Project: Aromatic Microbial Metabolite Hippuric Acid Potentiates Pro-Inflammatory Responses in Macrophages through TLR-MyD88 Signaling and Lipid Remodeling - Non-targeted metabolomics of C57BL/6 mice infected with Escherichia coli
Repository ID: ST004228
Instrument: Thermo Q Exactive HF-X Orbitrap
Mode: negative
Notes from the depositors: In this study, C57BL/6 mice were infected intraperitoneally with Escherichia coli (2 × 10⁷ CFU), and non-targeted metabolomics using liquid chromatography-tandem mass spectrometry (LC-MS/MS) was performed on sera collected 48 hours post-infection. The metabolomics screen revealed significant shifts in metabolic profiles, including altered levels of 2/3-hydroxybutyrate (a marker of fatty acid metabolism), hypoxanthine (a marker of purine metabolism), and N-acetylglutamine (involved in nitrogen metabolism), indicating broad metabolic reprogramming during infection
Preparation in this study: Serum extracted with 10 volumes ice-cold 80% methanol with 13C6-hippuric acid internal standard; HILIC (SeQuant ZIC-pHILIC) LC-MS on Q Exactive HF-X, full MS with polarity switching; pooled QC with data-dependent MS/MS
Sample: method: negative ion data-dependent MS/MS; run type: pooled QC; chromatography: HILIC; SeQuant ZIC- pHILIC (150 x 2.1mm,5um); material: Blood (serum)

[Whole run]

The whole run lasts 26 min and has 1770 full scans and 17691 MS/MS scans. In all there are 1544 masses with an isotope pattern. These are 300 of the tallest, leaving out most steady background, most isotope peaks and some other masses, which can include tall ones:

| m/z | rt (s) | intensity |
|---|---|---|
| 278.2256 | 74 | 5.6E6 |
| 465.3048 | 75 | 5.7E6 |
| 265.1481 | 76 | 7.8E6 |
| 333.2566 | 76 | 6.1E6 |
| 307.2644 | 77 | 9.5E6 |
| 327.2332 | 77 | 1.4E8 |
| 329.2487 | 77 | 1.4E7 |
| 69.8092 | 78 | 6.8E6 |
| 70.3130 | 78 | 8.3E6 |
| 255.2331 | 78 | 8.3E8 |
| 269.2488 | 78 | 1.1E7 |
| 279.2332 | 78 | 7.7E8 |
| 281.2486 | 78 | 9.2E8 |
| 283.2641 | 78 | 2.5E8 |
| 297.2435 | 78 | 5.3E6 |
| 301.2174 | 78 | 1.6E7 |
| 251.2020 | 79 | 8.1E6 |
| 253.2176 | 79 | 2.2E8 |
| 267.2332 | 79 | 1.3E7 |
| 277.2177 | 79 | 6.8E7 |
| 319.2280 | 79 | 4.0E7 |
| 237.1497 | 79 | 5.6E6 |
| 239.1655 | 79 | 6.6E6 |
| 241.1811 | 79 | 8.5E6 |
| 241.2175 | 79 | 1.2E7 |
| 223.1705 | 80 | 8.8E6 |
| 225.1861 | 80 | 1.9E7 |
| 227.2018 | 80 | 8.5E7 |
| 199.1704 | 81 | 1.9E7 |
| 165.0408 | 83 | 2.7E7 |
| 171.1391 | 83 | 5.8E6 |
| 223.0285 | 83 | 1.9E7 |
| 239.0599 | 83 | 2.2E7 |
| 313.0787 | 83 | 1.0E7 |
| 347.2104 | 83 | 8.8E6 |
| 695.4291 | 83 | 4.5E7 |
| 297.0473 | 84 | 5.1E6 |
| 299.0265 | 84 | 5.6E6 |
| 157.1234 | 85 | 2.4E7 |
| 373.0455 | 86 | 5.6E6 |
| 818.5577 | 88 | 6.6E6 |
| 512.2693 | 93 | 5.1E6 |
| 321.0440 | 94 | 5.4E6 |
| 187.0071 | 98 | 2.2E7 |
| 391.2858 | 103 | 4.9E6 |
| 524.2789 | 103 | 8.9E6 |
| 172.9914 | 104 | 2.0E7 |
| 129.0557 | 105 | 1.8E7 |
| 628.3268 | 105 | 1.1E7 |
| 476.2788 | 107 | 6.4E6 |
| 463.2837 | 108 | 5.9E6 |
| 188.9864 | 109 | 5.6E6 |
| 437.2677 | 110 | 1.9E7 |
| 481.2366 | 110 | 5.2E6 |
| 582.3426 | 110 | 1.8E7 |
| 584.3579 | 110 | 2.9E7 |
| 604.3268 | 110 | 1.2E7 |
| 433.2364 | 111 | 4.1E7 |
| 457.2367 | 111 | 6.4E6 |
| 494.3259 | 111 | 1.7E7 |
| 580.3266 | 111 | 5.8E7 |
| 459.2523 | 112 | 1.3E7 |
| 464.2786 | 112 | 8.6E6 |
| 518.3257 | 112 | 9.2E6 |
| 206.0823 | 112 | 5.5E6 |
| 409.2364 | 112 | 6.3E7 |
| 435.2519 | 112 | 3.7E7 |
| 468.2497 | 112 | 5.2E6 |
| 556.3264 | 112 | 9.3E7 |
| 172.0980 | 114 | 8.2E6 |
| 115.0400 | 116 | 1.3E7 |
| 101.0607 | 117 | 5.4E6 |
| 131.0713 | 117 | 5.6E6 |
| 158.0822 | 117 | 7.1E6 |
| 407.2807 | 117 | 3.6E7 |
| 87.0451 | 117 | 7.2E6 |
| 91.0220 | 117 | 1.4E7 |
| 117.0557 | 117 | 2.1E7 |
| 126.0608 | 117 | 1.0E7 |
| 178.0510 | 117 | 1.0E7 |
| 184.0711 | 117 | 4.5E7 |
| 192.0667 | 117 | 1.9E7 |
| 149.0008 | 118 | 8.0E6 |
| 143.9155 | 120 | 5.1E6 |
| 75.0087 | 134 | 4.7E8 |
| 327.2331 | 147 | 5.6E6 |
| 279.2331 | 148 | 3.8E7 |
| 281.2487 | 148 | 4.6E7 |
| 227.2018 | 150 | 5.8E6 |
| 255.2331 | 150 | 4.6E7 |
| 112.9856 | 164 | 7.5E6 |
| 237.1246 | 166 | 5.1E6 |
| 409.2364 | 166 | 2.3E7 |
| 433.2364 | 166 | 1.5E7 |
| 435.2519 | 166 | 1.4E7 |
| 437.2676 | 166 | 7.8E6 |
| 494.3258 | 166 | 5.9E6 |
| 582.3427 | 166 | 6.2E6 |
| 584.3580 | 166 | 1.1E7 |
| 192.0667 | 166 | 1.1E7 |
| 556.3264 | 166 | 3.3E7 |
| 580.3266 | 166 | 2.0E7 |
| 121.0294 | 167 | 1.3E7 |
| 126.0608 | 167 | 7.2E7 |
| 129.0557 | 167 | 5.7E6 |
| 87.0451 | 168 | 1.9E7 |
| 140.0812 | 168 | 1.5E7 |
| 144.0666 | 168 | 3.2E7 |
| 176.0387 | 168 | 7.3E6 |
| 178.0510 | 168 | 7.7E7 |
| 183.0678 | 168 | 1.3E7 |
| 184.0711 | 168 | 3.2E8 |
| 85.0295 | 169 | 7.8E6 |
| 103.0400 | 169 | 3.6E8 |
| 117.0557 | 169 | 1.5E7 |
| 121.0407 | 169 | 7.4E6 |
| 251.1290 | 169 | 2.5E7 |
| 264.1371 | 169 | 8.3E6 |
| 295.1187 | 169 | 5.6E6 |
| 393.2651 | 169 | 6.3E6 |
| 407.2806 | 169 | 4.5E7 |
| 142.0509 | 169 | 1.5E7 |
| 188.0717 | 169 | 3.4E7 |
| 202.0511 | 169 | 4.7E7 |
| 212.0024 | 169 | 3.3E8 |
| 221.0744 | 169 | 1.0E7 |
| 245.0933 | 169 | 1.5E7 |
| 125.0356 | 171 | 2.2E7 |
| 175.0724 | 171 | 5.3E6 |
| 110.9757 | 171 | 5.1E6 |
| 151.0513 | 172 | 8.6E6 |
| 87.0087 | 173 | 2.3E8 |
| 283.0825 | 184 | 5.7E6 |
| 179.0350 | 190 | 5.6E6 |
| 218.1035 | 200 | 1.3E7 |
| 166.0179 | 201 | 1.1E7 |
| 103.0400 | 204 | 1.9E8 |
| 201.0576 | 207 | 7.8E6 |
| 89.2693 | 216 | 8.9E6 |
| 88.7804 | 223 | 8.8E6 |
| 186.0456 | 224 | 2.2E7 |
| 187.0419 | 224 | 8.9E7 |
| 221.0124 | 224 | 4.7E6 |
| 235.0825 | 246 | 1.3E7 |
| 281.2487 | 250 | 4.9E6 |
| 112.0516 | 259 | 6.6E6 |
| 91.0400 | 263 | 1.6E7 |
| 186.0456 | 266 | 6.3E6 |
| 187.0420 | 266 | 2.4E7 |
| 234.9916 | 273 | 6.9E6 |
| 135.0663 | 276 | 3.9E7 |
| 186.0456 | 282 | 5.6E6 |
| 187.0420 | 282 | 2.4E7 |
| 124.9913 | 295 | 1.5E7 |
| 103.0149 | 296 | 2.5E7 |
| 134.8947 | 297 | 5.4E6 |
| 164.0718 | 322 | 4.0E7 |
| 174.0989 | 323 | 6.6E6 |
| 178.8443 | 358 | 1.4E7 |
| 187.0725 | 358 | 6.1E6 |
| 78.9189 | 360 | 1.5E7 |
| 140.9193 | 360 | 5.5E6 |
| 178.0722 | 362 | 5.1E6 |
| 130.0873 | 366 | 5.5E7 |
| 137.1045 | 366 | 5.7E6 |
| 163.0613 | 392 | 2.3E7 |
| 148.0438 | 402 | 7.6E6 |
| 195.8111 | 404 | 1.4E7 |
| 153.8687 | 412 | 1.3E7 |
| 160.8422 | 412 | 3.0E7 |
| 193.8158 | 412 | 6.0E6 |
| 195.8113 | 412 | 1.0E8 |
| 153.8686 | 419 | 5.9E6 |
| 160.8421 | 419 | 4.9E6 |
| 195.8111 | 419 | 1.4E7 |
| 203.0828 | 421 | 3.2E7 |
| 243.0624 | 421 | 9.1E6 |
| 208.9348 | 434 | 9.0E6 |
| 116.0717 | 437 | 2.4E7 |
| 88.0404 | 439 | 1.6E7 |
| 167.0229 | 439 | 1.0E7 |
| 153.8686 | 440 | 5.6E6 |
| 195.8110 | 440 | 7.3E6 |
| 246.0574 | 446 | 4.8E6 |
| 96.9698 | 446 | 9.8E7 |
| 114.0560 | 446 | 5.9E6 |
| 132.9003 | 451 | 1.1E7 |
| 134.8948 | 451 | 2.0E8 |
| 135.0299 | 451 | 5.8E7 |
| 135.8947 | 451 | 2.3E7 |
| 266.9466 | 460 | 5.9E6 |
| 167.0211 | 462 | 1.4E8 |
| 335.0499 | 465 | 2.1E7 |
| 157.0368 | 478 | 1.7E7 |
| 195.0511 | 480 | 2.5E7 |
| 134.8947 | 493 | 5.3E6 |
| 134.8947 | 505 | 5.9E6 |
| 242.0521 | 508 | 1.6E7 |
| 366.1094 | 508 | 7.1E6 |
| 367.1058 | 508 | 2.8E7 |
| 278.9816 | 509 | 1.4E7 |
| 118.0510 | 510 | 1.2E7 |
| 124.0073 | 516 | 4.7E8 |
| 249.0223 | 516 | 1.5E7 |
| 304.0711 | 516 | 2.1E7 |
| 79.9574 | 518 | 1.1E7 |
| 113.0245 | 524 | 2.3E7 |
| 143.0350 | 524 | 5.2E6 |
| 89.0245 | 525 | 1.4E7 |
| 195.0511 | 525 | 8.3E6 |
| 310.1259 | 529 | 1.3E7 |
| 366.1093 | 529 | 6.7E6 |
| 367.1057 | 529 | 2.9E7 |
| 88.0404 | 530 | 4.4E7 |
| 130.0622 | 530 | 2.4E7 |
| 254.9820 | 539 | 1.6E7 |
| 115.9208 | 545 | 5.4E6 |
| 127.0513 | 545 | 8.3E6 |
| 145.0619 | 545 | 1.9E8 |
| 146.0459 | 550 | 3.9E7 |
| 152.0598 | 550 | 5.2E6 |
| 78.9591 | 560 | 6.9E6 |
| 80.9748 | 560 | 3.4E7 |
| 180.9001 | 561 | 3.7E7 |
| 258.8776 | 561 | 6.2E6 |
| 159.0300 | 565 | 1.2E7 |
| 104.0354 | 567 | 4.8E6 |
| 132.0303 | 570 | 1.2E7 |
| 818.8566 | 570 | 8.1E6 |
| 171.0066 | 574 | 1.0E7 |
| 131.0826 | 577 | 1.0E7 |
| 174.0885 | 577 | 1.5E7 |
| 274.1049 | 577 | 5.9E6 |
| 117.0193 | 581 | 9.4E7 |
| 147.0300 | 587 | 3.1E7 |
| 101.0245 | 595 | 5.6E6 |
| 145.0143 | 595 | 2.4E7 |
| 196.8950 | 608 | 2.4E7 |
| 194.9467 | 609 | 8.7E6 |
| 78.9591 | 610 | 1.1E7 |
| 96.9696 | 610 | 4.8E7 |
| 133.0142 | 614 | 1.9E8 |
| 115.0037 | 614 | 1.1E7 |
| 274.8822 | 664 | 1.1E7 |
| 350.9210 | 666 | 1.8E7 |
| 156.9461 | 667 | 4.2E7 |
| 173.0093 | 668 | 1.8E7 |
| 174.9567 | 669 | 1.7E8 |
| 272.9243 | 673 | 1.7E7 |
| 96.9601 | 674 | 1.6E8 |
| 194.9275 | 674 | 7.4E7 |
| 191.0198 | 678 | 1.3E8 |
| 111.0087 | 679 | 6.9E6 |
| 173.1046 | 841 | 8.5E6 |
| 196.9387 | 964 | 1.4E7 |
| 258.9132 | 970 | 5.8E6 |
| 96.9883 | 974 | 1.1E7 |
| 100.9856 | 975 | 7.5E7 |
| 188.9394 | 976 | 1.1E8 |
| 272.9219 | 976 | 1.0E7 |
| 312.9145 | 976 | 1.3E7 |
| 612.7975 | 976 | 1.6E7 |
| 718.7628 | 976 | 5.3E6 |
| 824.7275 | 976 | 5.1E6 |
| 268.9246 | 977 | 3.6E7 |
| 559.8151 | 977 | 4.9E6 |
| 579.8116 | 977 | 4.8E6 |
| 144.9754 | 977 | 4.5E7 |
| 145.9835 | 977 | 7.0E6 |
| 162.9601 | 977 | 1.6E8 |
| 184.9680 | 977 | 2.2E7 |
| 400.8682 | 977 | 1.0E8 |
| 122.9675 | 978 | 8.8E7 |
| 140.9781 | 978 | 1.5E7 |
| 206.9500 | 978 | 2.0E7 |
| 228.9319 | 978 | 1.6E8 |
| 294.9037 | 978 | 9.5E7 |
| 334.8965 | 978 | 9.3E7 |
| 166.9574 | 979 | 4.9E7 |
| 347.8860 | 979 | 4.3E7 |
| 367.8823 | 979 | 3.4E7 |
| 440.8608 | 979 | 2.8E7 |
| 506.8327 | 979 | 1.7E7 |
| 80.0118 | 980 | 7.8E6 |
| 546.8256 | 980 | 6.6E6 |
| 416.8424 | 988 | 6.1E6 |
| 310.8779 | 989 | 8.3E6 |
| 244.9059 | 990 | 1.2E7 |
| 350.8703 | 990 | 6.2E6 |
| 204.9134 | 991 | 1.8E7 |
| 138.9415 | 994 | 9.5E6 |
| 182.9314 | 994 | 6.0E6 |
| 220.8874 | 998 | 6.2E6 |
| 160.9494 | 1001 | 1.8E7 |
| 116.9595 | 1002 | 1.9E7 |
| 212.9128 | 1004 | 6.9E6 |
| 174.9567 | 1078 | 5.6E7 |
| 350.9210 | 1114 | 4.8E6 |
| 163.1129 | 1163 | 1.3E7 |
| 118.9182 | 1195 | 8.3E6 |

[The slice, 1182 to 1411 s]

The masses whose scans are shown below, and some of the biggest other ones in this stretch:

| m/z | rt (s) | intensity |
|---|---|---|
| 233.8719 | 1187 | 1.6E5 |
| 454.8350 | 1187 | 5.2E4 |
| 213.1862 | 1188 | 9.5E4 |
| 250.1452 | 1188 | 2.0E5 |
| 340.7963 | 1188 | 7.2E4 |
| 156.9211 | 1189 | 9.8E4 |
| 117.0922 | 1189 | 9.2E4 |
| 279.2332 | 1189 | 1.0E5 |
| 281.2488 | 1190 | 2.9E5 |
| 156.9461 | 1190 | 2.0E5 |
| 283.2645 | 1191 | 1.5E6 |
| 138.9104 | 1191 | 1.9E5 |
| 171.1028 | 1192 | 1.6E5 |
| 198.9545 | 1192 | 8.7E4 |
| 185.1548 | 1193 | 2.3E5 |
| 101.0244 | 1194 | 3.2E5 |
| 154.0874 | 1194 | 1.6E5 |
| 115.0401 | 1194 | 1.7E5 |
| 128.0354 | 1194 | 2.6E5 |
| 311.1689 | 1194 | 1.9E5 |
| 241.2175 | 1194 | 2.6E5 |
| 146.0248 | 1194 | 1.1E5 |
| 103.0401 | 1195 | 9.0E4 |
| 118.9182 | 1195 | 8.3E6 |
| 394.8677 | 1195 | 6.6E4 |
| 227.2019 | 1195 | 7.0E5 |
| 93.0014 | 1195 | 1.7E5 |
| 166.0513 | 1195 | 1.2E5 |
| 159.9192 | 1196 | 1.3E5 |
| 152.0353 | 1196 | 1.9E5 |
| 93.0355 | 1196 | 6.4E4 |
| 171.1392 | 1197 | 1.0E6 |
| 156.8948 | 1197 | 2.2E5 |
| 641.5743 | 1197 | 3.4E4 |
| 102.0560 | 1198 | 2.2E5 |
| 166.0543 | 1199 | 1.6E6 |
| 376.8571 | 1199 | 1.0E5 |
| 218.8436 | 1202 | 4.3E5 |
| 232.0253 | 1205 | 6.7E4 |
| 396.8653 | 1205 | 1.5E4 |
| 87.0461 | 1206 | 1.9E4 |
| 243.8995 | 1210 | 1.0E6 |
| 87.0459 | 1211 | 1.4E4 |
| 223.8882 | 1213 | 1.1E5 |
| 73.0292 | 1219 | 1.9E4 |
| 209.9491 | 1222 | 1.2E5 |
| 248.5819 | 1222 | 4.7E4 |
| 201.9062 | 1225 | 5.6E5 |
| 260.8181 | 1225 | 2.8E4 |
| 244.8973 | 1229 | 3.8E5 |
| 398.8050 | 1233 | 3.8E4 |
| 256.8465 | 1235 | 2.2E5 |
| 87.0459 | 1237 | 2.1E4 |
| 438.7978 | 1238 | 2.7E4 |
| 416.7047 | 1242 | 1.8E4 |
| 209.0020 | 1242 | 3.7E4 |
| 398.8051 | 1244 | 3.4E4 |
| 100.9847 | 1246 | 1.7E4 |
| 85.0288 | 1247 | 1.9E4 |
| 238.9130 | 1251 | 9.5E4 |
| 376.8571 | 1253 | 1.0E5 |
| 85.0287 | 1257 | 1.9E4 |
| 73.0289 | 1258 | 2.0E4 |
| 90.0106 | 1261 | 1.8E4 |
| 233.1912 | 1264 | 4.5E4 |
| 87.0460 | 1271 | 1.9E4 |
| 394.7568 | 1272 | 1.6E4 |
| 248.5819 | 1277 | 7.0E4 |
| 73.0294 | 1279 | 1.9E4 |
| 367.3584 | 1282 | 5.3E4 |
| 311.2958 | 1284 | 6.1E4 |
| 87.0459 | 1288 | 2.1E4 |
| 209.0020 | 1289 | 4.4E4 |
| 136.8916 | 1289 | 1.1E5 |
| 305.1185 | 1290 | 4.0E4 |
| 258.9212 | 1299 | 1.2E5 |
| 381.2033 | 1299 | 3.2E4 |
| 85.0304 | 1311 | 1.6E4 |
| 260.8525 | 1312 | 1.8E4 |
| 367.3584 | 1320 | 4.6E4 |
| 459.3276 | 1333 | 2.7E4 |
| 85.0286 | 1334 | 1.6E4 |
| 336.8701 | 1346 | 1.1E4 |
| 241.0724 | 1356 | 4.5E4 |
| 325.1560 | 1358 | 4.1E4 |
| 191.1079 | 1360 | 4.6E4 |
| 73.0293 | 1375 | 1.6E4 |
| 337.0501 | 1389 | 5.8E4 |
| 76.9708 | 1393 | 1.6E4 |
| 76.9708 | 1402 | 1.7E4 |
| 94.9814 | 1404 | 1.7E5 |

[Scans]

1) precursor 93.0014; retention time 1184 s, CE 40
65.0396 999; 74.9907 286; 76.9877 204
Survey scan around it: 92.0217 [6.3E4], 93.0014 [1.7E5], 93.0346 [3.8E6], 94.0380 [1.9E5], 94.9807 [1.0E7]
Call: Ion formula probably C2H5O2S-. This ion alone may not settle the call. The spectrum may be mixed.

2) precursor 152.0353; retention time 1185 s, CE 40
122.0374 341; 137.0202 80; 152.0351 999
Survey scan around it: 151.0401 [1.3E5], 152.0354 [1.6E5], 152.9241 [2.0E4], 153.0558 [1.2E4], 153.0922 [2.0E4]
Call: Ion C7H6NO3-, likely [M-H]- of C7H7NO3; structure open.

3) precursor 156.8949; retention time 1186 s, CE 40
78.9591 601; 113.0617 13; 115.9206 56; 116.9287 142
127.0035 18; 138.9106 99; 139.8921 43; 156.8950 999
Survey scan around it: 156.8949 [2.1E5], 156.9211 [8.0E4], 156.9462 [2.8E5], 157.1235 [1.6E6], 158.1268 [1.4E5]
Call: Reads as inorganic or metal-containing ion. The spectrum may be mixed.

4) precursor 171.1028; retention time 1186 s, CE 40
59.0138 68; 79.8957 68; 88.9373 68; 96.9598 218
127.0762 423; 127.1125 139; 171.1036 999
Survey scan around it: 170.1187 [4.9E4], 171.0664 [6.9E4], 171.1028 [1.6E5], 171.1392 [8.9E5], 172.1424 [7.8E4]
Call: Ion formula probably C9H15O3-. The spectrum may be mixed.
Assigned peaks:
- 59.0138 C2H3O2-
- 127.0762 C7H11O2-
- 127.1125 C8H15O-
- 171.1036 C9H15O3- precursor

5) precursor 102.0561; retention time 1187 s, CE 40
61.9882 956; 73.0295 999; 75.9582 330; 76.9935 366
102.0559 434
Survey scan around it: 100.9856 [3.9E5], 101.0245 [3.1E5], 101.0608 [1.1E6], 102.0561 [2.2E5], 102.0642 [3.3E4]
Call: Composition C4H8NO2-; not identified further.

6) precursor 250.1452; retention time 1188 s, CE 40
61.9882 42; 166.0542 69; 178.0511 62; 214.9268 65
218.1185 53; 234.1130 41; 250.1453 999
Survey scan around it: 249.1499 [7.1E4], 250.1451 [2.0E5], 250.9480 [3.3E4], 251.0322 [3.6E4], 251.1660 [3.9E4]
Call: Ion formula probably C14H20NO3-.
Assigned peaks:
- 178.0511 C9H8NO3-
- 218.1185 C13H16NO2-
- 234.1130 C13H16NO3-
- 250.1453 C14H20NO3- precursor

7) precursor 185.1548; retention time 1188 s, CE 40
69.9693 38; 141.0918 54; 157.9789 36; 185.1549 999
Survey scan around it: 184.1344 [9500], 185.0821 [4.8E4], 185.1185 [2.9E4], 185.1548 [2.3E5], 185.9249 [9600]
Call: Composition C11H21O2-; not identified further.

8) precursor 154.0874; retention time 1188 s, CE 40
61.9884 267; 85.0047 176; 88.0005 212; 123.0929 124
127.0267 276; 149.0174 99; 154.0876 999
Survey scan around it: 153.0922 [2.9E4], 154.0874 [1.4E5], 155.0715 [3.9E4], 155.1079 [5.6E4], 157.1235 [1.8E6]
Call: Ion formula probably C8H12NO2-.

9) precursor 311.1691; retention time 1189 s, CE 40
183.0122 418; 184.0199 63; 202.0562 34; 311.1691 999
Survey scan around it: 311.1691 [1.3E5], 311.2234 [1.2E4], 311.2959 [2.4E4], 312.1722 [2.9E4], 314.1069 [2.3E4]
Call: Ion C17H27O3S-, likely [M-H]- of C17H28O3S; structure open. A better scan would help confirm this.
Possible structures for C17H28O3S [M-H]- (probability):
- 4-undecan-3-ylbenzenesulfonic acid, CCCCCCCCC(CC)c1ccc(S(=O)(=O)O)cc1: 22%
- C11-LAS, CCCCCCC(CCCC)c1ccc(S(=O)(=O)O)cc1: 11%
- 4-undecylbenzenesulfonic acid, CCCCCCCCCCCc1ccc(S(=O)(=O)O)cc1: 4%
- other: 63%
Assigned peaks:
- 183.0122 C8H7O3S-
- 184.0199 C8H8O3S-•
- 311.1691 C17H27O3S- precursor

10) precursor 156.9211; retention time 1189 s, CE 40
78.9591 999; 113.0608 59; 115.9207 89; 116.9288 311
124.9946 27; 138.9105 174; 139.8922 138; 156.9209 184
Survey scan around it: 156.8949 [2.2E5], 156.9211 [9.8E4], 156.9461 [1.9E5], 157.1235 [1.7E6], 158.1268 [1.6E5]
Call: Reads as inorganic or metal-containing ion. The spectrum may be mixed.

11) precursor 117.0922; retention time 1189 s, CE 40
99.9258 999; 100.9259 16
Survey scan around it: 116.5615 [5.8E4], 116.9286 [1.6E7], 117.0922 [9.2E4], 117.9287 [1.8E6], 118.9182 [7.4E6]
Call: Ion formula probably C6H13O2-. The spectrum may be mixed.

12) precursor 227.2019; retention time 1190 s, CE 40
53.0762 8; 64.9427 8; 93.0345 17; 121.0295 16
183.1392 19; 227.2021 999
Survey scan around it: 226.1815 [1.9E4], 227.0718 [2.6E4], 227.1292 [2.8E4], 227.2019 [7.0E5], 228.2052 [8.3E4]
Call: Ion C14H27O2-, likely [M-H]- of C14H28O2; structure open.

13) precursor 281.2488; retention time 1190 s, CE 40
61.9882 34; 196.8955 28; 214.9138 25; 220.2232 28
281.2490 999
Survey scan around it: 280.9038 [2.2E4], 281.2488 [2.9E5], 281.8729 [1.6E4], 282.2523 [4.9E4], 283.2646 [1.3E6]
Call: Composition C18H33O2-; not identified further.

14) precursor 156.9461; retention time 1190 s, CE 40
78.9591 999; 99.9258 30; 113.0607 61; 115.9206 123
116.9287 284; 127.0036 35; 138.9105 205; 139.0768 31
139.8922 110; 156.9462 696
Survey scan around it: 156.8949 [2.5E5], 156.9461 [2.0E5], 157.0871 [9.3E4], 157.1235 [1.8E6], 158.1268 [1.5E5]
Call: Reads as inorganic or metal-containing ion. The spectrum may be mixed.

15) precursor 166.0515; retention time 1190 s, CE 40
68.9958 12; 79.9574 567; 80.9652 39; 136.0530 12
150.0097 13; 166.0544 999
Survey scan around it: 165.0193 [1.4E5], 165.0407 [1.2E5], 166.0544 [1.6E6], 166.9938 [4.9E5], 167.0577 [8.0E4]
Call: Ion C5H12NO3S-, likely [M-H]- of C5H13NO3S; structure open. Likely class: Organic sulfonic acids and derivatives.
Possible structures for C5H13NO3S [M-H]- (probability):
- 5-aminopentane-1-sulfonic acid, NCCCCCS(=O)(=O)O: 5%
- 2-(propylamino)ethanesulfonic acid, CCCNCCS(=O)(=O)O: 5%
- 2-methyl-1-(methylamino)propane-1-sulfonic acid, CNC(C(C)C)S(=O)(=O)O: 4%
- 3-amino-2-methylbutane-2-sulfonic acid, CC(N)C(C)(C)S(=O)(=O)O: 4%
- other: 82%
Assigned peaks:
- 80.9652 HO3S-
- 166.0544 C5H12NO3S- precursor

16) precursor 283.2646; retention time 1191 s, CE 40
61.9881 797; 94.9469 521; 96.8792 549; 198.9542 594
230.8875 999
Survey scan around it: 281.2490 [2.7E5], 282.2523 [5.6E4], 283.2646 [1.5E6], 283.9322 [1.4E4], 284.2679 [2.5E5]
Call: Ion formula probably C18H35O2-. Much of the strong signal is not assigned to this ion.

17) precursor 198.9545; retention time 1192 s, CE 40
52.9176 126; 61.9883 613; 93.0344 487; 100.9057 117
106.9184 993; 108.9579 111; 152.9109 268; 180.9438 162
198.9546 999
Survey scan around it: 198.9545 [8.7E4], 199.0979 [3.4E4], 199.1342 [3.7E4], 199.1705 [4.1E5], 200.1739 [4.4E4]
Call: Not annotated. The spectrum may be mixed.

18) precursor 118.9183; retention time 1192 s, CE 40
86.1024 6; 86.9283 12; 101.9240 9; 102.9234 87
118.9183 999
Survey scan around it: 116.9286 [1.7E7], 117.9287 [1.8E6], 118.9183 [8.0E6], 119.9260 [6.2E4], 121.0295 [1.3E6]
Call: Reads as inorganic or metal-containing ion. A better scan would help confirm this.

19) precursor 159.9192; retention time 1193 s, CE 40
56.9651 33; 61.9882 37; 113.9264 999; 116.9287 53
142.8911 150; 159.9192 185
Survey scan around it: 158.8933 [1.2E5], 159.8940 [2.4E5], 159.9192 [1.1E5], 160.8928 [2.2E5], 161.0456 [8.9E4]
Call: Reads as inorganic or metal-containing ion. The spectrum may be mixed.

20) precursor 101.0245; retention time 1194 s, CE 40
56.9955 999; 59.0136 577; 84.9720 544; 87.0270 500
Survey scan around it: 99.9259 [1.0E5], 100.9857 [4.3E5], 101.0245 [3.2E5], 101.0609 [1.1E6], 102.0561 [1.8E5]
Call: Composition C4H5O3-; not identified further. The spectrum may be mixed.

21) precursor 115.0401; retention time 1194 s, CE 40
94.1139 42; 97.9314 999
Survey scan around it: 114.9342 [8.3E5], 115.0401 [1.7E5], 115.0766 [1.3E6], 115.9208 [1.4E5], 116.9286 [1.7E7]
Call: Composition C5H7O3-; not identified further. A better scan would help confirm this. The spectrum may be mixed.

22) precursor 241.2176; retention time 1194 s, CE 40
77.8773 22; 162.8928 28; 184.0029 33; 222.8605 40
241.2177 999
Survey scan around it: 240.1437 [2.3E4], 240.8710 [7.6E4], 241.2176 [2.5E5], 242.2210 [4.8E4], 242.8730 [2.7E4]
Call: Ion formula probably C15H29O2-.

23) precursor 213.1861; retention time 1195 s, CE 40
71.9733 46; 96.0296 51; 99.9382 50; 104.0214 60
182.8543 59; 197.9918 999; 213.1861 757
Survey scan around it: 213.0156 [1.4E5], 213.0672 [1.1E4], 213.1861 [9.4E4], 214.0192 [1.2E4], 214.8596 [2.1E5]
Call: Ion formula probably C13H25O2-. The spectrum may be mixed.

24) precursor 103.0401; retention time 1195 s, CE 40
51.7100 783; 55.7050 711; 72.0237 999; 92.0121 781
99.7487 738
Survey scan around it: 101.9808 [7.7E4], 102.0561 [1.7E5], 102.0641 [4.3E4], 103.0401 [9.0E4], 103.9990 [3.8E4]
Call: Ion formula probably C4H7O3-. A better scan would help confirm this. Much of the strong signal is not assigned to this ion.

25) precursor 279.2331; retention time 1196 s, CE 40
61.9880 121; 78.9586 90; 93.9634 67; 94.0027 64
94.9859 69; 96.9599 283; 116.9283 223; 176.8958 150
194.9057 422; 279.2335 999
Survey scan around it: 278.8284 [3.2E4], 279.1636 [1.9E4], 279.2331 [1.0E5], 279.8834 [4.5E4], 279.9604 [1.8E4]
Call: Ion formula probably C18H31O2-.

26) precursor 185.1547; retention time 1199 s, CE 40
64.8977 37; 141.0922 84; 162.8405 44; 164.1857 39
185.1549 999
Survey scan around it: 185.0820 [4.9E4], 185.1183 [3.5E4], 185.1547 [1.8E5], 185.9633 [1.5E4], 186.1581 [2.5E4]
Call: Ion C11H21O2-, likely [M-H]- of C11H22O2; structure open.

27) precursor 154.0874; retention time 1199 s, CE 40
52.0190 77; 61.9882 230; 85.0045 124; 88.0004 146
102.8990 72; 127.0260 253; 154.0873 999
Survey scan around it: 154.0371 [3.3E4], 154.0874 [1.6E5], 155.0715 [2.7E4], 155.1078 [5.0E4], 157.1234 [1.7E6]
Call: Ion formula probably C8H12NO2-.

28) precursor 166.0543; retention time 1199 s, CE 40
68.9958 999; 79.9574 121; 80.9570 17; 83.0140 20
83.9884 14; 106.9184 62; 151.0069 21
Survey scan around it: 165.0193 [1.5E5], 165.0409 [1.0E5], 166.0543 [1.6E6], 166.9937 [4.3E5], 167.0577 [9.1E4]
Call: Ion formula probably C5H12NO3S-. A better scan would help confirm this. Much of the strong signal is not assigned to this ion.

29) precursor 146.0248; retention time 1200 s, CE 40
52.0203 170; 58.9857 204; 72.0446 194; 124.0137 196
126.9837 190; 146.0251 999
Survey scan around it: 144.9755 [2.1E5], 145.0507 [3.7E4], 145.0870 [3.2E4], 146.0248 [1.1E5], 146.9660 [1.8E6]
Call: Ion C8H4NO2-, likely [M-H]- of C8H5NO2; structure open.

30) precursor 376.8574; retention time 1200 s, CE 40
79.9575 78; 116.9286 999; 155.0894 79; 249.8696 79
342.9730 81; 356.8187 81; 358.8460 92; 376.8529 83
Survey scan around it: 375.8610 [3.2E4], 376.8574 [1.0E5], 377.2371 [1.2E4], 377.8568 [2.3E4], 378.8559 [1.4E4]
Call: Reads as inorganic or metal-containing ion.

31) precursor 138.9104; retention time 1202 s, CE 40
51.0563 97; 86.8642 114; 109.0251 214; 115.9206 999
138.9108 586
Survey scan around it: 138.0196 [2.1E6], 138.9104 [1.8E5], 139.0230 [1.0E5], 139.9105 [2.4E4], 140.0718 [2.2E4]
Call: Reads as inorganic or metal-containing ion.

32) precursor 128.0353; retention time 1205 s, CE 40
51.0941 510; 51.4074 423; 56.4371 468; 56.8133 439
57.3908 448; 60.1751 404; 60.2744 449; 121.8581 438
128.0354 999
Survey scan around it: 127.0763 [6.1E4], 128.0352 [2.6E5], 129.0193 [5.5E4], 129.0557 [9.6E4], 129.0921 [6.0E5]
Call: Ion formula probably C5H6NO3-. May be an in-source fragment. Much of the strong signal is not assigned to this ion.

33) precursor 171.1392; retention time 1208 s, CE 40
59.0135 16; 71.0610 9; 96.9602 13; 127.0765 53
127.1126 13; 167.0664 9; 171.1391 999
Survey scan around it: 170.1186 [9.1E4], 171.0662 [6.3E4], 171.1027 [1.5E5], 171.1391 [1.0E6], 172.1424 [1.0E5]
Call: Ion C10H19O2-, likely [M-H]- of C10H20O2; structure open.
Assigned peaks:
- 59.0135 C2H3O2-
- 127.0765 C7H11O2-
- 127.1126 C8H15O-
- 171.1391 C10H19O2- precursor

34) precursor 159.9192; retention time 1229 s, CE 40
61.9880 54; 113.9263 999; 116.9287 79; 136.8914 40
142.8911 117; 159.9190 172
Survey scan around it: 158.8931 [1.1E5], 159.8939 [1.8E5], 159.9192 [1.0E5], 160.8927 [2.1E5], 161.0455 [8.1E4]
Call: Reads as inorganic or metal-containing ion. The spectrum may be mixed.

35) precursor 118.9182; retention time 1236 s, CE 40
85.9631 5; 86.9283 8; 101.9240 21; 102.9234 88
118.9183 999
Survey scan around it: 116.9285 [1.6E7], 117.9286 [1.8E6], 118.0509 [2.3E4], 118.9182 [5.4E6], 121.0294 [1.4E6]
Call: Reads as inorganic or metal-containing ion. A better scan would help confirm this.

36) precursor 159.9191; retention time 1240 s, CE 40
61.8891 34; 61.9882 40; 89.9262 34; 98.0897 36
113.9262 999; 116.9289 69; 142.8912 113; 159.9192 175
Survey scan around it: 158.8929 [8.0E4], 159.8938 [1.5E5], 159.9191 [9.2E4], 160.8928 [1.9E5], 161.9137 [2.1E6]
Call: Reads as inorganic or metal-containing ion. The spectrum may be mixed.

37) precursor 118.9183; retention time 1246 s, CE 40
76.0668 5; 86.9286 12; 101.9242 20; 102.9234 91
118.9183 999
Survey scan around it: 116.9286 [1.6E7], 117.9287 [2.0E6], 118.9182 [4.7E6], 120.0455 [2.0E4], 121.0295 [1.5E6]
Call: Reads as inorganic or metal-containing ion. A better scan would help confirm this.

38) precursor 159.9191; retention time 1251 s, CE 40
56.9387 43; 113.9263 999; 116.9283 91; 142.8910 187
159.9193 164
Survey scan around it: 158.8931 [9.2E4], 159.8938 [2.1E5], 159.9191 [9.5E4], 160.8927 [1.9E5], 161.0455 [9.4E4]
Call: Reads as inorganic or metal-containing ion. The spectrum may be mixed.

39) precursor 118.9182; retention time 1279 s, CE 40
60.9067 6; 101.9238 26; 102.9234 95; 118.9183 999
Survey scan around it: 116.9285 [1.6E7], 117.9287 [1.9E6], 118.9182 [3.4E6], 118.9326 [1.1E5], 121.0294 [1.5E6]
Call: Reads as inorganic or metal-containing ion. A better scan would help confirm this.

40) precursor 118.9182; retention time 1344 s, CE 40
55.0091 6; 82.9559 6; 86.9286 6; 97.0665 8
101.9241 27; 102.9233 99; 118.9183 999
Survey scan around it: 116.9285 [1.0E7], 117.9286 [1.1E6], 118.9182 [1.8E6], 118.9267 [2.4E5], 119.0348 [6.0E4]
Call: Reads as inorganic or metal-containing ion. A better scan would help confirm this.

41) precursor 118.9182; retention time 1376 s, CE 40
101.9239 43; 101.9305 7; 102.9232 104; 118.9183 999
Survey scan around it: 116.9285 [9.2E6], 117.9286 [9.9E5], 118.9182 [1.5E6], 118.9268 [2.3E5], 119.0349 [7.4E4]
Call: Reads as inorganic or metal-containing ion.

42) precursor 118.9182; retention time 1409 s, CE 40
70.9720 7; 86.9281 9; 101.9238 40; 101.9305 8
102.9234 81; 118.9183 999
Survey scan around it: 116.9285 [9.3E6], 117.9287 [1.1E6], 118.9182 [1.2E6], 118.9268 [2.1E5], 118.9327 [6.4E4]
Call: Reads as inorganic or metal-containing ion. A better scan would help confirm this.

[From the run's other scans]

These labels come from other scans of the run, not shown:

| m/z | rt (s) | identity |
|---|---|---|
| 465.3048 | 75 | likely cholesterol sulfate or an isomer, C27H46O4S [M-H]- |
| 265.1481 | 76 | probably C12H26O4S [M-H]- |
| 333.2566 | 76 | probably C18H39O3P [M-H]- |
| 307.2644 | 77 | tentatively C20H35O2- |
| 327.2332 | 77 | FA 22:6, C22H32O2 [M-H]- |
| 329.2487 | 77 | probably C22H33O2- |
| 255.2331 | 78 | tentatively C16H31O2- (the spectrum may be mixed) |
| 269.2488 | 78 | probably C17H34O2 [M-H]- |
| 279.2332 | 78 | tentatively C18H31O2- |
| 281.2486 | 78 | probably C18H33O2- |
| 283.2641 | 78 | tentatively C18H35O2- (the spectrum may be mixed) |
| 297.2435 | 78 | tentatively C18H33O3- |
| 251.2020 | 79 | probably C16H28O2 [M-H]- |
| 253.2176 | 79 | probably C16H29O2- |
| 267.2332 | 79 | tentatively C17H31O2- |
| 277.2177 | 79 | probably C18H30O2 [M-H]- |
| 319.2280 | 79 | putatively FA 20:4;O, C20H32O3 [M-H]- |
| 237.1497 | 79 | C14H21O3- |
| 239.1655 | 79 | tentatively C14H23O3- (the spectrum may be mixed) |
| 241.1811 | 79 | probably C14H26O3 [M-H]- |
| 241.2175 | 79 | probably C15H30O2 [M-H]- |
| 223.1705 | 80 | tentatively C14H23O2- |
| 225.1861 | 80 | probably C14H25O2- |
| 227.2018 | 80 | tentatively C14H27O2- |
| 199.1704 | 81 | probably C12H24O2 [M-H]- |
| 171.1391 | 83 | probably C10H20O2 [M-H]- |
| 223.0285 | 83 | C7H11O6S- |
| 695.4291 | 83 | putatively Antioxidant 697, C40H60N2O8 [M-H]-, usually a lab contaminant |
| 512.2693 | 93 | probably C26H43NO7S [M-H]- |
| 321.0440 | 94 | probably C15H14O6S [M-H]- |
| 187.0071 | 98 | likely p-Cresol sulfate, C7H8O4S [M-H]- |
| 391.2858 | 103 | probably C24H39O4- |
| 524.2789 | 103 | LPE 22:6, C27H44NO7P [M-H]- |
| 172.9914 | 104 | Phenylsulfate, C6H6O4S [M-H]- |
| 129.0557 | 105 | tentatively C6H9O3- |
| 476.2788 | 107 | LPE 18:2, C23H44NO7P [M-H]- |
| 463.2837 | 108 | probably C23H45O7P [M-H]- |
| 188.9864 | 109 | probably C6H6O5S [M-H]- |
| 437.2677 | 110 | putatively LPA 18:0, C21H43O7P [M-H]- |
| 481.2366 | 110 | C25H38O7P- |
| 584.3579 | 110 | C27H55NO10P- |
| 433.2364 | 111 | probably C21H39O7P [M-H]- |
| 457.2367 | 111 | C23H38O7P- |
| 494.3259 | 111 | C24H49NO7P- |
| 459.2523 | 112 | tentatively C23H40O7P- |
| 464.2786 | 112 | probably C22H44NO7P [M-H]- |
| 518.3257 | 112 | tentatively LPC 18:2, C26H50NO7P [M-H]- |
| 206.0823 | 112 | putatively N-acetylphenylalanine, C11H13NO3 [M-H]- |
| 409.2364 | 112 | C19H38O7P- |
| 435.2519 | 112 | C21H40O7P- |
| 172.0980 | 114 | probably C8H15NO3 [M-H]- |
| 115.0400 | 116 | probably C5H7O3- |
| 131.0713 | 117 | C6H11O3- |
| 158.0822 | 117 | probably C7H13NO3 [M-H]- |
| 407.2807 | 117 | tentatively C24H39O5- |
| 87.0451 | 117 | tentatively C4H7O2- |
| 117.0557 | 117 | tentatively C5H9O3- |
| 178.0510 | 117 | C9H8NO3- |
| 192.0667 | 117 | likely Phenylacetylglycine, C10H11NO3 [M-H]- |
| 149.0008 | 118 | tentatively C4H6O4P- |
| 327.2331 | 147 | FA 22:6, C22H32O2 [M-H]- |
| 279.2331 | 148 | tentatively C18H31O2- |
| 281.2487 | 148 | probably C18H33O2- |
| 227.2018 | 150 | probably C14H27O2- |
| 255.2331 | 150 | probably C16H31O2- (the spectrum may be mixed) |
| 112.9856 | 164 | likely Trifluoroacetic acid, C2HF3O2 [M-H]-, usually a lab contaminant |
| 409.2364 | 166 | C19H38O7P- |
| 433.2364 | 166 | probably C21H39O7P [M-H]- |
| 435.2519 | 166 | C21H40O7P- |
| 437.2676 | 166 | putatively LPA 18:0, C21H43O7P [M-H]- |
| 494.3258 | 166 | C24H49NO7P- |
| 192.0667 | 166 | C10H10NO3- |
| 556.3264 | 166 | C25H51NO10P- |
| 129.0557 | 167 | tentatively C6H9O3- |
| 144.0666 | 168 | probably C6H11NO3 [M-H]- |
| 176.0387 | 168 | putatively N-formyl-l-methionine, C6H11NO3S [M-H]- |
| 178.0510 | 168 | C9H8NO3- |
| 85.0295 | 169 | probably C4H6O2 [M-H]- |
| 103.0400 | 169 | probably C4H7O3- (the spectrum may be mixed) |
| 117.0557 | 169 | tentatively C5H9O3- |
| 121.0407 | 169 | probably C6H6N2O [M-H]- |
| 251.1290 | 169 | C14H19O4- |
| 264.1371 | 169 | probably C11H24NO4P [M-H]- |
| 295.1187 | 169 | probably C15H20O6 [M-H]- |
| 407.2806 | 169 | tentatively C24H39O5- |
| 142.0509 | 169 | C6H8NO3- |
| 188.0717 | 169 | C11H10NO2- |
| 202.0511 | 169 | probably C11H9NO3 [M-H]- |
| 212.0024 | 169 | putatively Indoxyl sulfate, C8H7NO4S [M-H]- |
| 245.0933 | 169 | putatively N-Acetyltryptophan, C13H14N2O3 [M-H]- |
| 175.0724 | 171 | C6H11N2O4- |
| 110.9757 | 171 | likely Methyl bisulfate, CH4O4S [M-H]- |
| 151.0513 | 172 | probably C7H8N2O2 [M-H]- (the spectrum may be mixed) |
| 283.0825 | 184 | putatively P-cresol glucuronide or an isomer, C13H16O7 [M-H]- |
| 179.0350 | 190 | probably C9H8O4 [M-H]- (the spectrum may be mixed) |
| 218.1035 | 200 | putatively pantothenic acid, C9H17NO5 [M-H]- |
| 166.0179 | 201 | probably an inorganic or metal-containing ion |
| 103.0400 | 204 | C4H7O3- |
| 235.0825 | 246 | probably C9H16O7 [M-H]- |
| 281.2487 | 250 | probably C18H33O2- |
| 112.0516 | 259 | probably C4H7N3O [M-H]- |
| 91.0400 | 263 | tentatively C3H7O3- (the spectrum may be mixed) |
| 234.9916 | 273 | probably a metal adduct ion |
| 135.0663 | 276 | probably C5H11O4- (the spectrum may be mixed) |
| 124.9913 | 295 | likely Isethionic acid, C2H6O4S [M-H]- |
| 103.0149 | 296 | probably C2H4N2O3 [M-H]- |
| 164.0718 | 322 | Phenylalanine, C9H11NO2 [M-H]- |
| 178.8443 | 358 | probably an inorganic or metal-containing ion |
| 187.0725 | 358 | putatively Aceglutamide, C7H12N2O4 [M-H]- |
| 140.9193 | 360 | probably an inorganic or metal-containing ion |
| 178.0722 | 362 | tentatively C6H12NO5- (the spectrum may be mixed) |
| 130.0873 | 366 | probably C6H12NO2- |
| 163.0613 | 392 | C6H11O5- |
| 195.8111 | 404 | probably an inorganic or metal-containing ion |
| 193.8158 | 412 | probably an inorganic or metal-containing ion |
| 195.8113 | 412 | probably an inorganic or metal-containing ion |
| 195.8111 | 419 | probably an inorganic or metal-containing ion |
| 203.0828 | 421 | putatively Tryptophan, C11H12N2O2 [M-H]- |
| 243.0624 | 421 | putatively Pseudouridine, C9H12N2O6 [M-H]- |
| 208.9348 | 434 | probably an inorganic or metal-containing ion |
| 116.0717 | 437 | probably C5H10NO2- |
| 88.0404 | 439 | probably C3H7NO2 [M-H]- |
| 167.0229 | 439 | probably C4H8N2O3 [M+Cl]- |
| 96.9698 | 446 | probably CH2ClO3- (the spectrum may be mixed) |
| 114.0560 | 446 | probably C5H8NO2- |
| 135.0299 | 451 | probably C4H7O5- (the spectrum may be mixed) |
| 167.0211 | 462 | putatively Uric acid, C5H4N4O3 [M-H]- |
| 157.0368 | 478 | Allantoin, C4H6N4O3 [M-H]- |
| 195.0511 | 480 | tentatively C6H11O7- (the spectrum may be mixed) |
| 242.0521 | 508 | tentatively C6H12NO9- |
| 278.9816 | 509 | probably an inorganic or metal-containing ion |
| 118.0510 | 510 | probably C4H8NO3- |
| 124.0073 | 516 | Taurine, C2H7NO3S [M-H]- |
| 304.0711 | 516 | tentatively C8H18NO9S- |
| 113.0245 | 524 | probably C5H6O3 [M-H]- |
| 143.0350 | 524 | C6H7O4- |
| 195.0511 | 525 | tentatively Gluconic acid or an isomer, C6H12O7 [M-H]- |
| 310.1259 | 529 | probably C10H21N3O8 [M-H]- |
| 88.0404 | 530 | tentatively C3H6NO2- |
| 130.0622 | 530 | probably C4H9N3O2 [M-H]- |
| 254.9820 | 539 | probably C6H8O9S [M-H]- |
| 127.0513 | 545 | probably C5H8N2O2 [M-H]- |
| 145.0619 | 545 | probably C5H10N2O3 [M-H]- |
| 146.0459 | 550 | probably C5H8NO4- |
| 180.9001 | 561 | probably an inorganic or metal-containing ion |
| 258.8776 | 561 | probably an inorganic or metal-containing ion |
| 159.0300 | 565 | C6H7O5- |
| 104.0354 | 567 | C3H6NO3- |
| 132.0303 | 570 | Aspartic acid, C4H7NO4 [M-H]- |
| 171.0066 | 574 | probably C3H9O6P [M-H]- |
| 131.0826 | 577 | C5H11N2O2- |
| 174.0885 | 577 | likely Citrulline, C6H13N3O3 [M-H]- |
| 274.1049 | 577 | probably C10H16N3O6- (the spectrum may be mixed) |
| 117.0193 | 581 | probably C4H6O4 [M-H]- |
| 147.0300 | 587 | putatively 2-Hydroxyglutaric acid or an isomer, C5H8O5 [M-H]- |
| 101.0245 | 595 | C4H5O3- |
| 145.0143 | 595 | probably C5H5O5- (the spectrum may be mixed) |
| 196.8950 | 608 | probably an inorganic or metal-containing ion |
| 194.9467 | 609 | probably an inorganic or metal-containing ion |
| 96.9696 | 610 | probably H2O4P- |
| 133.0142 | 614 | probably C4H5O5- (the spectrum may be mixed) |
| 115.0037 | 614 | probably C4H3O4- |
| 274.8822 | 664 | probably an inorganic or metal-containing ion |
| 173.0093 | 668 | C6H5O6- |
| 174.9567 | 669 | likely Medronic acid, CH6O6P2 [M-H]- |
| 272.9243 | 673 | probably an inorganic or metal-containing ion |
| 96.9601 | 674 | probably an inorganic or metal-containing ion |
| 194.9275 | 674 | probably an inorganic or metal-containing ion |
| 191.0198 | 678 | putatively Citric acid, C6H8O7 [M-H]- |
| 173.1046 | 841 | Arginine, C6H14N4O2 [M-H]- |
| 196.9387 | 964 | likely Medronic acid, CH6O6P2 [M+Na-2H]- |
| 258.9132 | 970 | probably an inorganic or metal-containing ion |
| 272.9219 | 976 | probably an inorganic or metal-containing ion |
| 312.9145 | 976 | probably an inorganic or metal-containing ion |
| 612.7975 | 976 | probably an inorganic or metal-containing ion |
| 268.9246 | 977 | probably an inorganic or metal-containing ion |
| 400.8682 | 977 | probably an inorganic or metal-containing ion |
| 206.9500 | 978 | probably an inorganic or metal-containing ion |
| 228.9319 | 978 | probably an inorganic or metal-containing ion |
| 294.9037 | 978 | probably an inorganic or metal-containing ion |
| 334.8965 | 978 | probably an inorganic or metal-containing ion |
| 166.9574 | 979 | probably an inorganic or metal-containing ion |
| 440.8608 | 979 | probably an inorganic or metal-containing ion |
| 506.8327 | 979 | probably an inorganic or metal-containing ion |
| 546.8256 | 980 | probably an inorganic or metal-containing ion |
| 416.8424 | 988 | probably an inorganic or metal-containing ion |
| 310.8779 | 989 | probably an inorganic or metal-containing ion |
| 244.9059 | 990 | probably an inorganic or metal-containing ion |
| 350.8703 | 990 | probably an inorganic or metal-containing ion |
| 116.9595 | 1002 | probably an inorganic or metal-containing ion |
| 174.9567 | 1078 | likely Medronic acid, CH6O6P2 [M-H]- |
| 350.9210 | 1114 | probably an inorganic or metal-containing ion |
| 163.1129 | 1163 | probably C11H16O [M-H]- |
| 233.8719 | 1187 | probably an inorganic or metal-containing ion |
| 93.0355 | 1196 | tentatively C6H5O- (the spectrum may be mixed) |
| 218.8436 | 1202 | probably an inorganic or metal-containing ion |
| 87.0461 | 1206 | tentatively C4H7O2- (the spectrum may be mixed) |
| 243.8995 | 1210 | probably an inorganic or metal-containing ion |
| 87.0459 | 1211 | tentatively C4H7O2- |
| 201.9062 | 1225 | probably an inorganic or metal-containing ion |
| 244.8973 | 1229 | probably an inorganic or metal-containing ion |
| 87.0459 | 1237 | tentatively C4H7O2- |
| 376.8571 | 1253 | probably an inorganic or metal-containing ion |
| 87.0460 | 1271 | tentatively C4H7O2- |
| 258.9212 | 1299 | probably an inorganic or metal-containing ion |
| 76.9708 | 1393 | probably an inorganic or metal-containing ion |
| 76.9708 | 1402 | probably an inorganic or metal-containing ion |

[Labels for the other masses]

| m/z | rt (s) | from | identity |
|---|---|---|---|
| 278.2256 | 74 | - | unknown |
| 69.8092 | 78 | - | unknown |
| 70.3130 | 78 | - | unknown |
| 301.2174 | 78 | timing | probably [M-H-H2O]- of the molecule that gives 319.2280 (putatively FA 20:4;O) |
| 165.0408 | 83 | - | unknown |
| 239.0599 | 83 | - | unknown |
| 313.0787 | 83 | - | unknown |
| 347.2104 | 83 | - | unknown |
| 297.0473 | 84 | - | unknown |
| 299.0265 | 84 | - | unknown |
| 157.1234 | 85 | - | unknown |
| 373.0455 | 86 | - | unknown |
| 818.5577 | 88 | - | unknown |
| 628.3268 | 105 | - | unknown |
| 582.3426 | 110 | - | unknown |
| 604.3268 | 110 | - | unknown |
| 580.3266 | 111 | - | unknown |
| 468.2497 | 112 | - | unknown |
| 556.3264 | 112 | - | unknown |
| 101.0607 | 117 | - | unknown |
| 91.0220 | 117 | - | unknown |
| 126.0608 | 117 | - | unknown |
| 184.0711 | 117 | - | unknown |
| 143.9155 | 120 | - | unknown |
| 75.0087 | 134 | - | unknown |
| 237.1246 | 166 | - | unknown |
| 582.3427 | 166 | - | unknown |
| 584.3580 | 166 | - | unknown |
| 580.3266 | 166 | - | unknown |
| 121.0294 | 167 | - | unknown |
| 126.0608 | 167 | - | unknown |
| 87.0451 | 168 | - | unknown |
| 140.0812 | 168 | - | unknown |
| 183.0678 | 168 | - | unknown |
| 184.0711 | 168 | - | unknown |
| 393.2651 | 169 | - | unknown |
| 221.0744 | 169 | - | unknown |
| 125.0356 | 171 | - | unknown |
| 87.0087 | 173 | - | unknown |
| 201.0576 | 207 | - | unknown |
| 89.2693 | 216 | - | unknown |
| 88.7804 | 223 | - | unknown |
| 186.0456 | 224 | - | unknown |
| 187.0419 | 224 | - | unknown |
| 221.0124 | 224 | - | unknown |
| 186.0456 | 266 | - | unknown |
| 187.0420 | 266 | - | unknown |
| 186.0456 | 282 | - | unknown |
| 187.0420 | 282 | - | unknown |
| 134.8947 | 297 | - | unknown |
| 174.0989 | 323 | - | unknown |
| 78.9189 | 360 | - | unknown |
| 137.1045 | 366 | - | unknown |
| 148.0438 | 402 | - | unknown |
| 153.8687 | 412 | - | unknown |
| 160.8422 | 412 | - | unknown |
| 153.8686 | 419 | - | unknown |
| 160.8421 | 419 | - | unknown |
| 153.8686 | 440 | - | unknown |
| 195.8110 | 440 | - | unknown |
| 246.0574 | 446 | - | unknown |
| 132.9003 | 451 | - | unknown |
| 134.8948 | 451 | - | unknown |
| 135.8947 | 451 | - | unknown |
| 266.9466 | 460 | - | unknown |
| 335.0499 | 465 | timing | probably [2M-H]- of the molecule that gives 167.0211 (putatively Uric acid) |
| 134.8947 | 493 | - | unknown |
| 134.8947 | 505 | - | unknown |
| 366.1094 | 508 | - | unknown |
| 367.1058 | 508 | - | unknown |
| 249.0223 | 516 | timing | probably [2M-H]- of the molecule that gives 124.0073 (Taurine) |
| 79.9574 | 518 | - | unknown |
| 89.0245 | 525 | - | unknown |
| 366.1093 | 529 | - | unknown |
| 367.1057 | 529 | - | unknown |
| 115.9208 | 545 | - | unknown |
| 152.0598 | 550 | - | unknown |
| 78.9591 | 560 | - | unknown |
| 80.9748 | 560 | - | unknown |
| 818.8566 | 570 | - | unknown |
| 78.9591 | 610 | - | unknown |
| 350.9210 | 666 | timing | probably [2M-H]- of the molecule that gives 174.9567 (likely Medronic acid) |
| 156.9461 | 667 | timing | probably [M-H-H2O]- of the molecule that gives 174.9567 (likely Medronic acid) |
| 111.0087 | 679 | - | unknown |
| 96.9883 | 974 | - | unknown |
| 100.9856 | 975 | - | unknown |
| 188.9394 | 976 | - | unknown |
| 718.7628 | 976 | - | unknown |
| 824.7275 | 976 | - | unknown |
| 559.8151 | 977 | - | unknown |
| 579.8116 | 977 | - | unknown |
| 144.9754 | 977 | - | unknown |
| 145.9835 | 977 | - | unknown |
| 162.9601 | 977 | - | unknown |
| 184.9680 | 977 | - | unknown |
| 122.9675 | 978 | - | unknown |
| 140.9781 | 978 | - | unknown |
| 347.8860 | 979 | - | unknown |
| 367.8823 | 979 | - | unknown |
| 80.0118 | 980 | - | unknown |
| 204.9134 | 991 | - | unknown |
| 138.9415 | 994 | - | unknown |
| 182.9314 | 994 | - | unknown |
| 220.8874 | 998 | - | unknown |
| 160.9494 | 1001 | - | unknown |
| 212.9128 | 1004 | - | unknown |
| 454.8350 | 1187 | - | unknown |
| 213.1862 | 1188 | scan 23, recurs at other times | tentatively C13H25O2- (the spectrum may be mixed) (perhaps background, or a peak's tail) |
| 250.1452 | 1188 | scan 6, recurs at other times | tentatively C14H20NO3- (perhaps background, or a peak's tail) |
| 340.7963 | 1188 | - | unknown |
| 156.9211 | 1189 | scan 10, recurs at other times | probably an inorganic or metal-containing ion (perhaps background, or a peak's tail) |
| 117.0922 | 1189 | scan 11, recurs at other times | tentatively C6H13O2- (the spectrum may be mixed) (perhaps background, or a peak's tail) |
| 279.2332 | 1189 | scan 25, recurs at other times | tentatively C18H31O2- (perhaps background, or a peak's tail) |
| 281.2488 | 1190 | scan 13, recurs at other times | probably C18H33O2- (perhaps background, or a peak's tail) |
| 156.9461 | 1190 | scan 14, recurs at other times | probably an inorganic or metal-containing ion (perhaps background, or a peak's tail) |
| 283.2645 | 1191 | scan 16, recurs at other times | tentatively C18H35O2- (the spectrum may be mixed) (perhaps background, or a peak's tail) |
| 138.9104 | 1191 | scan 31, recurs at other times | probably an inorganic or metal-containing ion (perhaps background, or a peak's tail) |
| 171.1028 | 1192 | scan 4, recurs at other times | tentatively C9H15O3- (the spectrum may be mixed) (perhaps background, or a peak's tail) |
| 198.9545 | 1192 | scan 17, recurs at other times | unknown (perhaps background, or a peak's tail) |
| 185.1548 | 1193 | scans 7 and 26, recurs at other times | probably C11H22O2 [M-H]- (perhaps background, or a peak's tail) |
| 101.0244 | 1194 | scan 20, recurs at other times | probably C4H5O3- (the spectrum may be mixed) (perhaps background, or a peak's tail) |
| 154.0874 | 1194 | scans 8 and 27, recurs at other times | tentatively C8H12NO2- (perhaps background, or a peak's tail) |
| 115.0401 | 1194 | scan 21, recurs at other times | probably C5H7O3- (the spectrum may be mixed) (perhaps background, or a peak's tail) |
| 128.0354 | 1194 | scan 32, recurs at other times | tentatively C5H6NO3- (the spectrum may be mixed) (perhaps background, or a peak's tail) |
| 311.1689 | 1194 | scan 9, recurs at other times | probably C17H28O3S [M-H]- (perhaps background, or a peak's tail) |
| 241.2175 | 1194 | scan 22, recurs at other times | tentatively C15H29O2- (perhaps background, or a peak's tail) |
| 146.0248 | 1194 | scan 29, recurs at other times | probably C8H5NO2 [M-H]- (perhaps background, or a peak's tail) |
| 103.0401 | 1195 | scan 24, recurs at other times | tentatively C4H7O3- (the spectrum may be mixed) (perhaps background, or a peak's tail) |
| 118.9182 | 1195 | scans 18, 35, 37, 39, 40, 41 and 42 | probably an inorganic or metal-containing ion |
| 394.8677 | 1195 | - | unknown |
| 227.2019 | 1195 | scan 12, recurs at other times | probably C14H28O2 [M-H]- (perhaps background, or a peak's tail) |
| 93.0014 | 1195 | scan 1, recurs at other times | tentatively C2H5O2S- (the spectrum may be mixed) (perhaps background, or a peak's tail) |
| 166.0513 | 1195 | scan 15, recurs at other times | probably C5H13NO3S [M-H]- (perhaps background, or a peak's tail) |
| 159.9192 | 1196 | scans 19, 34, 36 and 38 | probably an inorganic or metal-containing ion |
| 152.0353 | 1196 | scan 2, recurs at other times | probably C7H7NO3 [M-H]- (perhaps background, or a peak's tail) |
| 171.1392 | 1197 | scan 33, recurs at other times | probably C10H20O2 [M-H]- (perhaps background, or a peak's tail) |
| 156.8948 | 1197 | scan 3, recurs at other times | probably an inorganic or metal-containing ion (perhaps background, or a peak's tail) |
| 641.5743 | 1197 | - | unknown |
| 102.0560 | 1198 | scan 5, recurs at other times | probably C4H8NO2- (perhaps background, or a peak's tail) |
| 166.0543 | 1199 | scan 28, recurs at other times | tentatively C5H12NO3S- (the spectrum may be mixed) (perhaps background, or a peak's tail) |
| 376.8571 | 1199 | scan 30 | probably an inorganic or metal-containing ion |
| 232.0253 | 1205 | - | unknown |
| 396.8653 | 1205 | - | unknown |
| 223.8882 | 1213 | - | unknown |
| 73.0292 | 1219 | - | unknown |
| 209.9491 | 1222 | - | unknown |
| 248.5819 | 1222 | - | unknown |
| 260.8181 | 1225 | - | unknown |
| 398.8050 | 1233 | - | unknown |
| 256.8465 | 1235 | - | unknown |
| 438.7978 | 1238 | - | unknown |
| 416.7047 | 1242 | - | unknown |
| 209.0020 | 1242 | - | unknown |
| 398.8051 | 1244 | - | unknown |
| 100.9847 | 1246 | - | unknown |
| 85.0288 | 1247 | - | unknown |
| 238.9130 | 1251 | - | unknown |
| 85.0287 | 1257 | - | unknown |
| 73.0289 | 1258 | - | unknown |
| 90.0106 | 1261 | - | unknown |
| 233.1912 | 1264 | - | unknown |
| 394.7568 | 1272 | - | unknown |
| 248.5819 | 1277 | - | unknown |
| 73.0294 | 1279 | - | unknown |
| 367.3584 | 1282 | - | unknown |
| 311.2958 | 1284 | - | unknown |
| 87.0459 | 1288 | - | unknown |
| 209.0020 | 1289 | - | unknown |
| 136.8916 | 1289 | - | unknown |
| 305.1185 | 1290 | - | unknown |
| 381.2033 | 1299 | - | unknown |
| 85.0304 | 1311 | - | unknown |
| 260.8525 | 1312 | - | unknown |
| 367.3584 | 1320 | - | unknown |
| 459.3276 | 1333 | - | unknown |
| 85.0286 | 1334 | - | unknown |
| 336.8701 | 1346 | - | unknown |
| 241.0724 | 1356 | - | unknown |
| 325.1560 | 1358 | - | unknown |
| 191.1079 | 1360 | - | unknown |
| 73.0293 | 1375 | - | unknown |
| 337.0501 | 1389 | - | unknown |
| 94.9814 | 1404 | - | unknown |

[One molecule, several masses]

- At 79 s, 2 masses probably come from one molecule, putatively FA 20:4;O (C20H32O3): 319.2280 [M-H]- and 301.2174 [M-H-H2O]-.
- At 462 s, 2 masses probably come from one molecule, putatively Uric acid (C5H4N4O3): 167.0211 [M-H]- and 335.0499 [2M-H]-.
- At 516 s, 2 masses probably come from one molecule, Taurine (C2H7NO3S): 124.0073 [M-H]- and 249.0223 [2M-H]-.
- At 669 s, 3 masses probably come from one molecule, likely Medronic acid (CH6O6P2): 174.9567 [M-H]-, 156.9461 [M-H-H2O]- and 350.9210 [2M-H]-.